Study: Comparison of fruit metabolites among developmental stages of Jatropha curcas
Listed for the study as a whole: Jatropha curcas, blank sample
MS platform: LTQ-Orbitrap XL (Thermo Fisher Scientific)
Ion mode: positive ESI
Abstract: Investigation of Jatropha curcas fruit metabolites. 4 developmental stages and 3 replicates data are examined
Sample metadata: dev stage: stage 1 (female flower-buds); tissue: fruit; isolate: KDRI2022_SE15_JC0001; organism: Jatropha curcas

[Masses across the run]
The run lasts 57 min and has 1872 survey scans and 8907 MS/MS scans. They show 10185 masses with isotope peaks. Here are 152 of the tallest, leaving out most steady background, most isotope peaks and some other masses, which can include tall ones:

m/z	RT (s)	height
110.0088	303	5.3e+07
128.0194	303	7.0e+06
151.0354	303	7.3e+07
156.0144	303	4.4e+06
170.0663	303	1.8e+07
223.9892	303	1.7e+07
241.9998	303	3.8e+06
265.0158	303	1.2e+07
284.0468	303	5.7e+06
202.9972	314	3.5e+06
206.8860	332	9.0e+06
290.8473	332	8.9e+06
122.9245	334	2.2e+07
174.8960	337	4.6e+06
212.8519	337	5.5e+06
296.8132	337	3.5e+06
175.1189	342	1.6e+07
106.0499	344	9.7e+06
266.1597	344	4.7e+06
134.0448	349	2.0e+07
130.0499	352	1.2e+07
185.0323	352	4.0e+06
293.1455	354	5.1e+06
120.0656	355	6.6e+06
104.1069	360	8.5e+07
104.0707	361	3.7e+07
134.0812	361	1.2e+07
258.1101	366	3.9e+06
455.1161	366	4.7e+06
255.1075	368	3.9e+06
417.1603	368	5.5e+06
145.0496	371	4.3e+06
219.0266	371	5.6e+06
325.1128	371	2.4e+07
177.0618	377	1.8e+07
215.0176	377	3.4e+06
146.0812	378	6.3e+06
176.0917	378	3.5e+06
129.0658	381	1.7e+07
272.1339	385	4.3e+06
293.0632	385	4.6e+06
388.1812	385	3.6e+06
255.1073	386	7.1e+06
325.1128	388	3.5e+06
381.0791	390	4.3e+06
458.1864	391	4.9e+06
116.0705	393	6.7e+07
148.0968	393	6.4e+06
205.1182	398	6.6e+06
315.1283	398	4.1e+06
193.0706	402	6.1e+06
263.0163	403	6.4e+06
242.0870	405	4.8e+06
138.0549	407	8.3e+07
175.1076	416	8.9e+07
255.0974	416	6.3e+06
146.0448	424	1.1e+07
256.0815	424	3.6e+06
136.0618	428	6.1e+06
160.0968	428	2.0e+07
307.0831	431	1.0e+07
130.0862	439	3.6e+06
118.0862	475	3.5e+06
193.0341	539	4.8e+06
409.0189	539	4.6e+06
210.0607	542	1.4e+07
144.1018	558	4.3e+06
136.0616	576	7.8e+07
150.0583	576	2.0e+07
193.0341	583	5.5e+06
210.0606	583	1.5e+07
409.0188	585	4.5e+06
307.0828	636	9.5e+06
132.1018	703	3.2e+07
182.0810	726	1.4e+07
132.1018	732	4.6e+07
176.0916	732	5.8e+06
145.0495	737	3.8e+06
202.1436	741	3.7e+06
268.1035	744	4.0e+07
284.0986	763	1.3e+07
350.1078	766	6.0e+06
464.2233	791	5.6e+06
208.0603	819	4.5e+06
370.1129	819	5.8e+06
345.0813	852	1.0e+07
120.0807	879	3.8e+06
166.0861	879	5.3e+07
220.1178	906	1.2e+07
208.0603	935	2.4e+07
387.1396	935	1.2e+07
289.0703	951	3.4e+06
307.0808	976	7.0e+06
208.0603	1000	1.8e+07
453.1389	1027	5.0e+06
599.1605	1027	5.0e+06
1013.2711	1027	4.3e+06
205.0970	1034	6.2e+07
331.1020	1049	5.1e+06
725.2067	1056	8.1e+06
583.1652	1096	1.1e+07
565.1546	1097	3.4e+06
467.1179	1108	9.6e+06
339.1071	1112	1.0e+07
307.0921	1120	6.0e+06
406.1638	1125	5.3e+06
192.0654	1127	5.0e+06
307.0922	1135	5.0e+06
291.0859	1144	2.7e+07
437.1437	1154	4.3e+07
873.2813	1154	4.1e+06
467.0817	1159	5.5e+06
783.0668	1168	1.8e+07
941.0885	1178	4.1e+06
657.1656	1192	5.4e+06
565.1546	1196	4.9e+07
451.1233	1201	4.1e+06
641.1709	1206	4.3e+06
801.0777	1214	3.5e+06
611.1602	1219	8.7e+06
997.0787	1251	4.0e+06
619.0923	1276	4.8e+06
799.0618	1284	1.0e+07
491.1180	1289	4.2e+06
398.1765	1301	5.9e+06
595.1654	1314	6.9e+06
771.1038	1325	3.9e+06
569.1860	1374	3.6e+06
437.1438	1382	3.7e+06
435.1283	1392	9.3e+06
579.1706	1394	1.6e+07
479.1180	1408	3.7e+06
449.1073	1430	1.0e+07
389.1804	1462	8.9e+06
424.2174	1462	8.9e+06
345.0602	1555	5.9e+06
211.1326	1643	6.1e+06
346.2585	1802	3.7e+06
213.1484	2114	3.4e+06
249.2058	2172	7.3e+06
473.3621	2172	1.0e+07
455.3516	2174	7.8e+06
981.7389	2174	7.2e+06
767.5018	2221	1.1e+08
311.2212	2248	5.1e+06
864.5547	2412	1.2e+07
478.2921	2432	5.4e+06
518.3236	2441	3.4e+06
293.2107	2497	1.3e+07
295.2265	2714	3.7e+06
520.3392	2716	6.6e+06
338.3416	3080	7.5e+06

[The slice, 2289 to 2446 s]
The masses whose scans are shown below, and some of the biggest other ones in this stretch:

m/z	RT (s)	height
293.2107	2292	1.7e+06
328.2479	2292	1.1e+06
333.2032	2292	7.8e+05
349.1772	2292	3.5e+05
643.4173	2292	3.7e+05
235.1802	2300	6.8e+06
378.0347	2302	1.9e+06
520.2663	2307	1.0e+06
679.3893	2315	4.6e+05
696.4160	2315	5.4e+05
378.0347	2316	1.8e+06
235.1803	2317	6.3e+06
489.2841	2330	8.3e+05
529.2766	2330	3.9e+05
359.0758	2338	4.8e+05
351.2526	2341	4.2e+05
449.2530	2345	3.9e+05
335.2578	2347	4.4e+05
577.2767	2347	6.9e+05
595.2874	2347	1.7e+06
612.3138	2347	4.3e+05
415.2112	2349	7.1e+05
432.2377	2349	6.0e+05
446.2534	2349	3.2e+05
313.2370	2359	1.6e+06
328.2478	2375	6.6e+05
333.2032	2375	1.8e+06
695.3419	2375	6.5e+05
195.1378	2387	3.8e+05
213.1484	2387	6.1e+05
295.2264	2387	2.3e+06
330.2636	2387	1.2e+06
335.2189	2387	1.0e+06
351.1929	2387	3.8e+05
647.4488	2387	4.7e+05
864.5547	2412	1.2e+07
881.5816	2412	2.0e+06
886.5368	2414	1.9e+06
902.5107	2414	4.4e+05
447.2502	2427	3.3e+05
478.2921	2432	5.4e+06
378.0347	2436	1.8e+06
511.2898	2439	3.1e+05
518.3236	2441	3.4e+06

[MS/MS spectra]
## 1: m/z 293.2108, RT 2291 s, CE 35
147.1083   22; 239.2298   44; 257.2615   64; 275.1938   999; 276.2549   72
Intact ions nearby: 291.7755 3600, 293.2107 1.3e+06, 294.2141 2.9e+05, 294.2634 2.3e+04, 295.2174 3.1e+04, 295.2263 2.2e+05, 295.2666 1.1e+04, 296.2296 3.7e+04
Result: Ion formula probably C18H29O3+. This spectrum alone may not be enough to confirm it. Much of the strong signal is not assigned to this ion.

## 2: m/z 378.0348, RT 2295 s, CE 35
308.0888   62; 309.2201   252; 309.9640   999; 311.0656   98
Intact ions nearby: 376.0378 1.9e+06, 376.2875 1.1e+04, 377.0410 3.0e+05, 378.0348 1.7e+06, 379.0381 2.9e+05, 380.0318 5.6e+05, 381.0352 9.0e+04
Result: Reads as inorganic or metal-containing ion. This scan alone may not settle the call. (p = 0.78)

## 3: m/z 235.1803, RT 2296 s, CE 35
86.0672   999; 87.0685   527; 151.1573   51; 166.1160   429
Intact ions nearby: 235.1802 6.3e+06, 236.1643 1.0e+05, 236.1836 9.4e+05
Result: Ion formula probably C14H23N2O+. Much of the strong signal is not assigned to this ion.

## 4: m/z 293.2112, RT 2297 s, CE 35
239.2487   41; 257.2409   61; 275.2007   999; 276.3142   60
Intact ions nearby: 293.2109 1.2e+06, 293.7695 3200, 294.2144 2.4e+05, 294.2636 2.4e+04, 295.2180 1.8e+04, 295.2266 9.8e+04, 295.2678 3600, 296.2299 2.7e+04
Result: Mass differences fit H2O to 275.2007. Ion formula probably C18H29O3+. This spectrum alone may not be enough to confirm it. (p = 0.83)

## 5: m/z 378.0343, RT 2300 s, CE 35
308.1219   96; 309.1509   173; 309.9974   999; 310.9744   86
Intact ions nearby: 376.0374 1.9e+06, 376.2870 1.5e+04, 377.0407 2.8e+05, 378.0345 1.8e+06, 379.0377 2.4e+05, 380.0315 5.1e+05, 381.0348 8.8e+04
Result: Reads as inorganic or metal-containing ion. This scan alone may not settle the call. (p = 0.78)

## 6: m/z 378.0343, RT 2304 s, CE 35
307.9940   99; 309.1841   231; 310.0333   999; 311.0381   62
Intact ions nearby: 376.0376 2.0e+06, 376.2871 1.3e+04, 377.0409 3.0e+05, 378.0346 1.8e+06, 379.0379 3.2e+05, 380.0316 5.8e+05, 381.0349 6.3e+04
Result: Reads as inorganic or metal-containing ion. This scan alone may not settle the call. (p = 0.78)

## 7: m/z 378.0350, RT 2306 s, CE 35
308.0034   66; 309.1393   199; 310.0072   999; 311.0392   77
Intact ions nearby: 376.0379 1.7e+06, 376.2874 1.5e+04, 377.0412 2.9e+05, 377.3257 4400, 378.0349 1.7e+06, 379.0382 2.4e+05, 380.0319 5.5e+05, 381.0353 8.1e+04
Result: Reads as inorganic or metal-containing ion. This scan alone may not settle the call. (p = 0.78)

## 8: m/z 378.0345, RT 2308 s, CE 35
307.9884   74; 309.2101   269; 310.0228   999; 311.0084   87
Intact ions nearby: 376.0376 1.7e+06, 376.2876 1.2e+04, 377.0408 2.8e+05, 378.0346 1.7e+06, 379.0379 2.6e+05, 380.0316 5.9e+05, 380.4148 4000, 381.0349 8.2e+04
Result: Reads as inorganic or metal-containing ion. This scan alone may not settle the call. (p = 0.78)

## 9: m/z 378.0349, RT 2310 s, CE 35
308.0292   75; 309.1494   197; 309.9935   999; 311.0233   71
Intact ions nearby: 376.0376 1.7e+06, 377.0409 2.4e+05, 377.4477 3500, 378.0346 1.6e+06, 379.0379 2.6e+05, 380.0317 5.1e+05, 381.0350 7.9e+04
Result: Reads as inorganic or metal-containing ion. This scan alone may not settle the call. (p = 0.78)

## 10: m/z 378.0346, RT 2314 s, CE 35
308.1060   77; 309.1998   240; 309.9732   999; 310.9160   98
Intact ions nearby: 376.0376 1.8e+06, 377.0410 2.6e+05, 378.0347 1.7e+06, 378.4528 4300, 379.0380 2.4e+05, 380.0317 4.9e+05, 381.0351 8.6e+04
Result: Reads as inorganic or metal-containing ion. (p = 0.65)

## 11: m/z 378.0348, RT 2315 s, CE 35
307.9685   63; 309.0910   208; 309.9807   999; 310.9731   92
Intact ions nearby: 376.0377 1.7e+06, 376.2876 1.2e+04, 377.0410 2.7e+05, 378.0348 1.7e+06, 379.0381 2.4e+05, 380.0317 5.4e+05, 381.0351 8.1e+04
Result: Reads as inorganic or metal-containing ion. (p = 0.65)

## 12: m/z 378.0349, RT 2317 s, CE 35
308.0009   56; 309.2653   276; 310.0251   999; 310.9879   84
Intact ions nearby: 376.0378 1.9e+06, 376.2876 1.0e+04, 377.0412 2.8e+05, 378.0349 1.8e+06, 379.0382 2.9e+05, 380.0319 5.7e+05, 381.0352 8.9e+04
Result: Reads as inorganic or metal-containing ion. This scan alone may not settle the call. (p = 0.78)

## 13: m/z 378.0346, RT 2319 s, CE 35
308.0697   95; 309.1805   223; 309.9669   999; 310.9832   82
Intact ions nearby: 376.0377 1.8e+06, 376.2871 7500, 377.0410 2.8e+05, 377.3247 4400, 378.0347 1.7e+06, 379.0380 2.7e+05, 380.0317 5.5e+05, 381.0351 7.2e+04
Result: Reads as inorganic or metal-containing ion. This scan alone may not settle the call. (p = 0.78)

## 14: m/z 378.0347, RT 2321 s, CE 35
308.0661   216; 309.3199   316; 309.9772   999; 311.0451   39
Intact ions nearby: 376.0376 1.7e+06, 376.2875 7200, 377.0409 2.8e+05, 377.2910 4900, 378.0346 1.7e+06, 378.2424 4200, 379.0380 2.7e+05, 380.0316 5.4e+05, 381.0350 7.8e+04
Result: Reads as inorganic or metal-containing ion. This scan alone may not settle the call. (p = 0.78)

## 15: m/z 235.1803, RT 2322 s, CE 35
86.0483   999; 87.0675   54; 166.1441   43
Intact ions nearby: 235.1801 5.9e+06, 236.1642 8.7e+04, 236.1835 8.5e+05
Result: Ion formula probably C14H23N2O+. (p = 0.66)

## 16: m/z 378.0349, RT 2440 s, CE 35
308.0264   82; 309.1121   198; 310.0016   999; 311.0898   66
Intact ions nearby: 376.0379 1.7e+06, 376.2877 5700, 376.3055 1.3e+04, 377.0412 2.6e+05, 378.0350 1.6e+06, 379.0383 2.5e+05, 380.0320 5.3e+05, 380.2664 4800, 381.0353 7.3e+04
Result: Reads as inorganic or metal-containing ion. This scan alone may not settle the call. (p = 0.78)

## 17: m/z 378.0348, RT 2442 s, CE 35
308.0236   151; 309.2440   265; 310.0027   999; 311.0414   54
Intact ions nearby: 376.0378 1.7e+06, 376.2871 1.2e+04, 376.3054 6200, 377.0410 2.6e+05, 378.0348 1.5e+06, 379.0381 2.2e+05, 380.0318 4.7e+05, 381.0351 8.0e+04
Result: Reads as inorganic or metal-containing ion. This scan alone may not settle the call. (p = 0.78)

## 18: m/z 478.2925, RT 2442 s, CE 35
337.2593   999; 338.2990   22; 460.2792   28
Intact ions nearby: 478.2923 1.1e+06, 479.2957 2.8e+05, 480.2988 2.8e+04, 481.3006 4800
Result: Ion formula probably C23H45NO7P+. This scan alone may not settle the call.

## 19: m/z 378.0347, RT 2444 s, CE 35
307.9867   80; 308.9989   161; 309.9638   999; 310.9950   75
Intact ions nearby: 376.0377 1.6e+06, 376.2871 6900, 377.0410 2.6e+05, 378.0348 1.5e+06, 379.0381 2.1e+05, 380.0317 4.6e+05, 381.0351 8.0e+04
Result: Reads as inorganic or metal-containing ion. (p = 0.65)

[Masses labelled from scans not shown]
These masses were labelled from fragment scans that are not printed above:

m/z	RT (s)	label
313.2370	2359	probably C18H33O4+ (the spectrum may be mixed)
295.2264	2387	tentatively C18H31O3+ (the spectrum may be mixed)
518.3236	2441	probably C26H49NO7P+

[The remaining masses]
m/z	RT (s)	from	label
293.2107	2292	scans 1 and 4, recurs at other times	tentatively C18H29O3+ (the spectrum may be mixed) (perhaps background, or a peak's tail)
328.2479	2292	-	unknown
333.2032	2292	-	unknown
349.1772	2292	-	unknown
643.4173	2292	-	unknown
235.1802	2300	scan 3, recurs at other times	tentatively C14H23N2O+ (the spectrum may be mixed) (perhaps background, or a peak's tail)
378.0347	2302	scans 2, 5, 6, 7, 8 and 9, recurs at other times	probably an inorganic or metal-containing ion (perhaps background, or a peak's tail)
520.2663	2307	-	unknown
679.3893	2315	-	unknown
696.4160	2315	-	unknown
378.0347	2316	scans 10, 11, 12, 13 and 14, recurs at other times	probably an inorganic or metal-containing ion (perhaps background, or a peak's tail)
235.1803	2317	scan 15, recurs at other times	tentatively C14H23N2O+ (perhaps background, or a peak's tail)
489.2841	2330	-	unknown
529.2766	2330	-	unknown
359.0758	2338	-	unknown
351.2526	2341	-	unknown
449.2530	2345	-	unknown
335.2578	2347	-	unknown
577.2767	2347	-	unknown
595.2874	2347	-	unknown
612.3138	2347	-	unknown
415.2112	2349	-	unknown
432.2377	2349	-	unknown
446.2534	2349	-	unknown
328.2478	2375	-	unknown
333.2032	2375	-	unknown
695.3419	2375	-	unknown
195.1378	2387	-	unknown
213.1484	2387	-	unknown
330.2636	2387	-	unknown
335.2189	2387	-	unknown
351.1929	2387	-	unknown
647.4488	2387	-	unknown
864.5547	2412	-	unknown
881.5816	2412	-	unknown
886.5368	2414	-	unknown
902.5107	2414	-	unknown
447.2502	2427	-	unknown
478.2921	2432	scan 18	tentatively C23H45NO7P+
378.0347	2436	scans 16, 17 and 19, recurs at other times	probably an inorganic or metal-containing ion (perhaps background, or a peak's tail)
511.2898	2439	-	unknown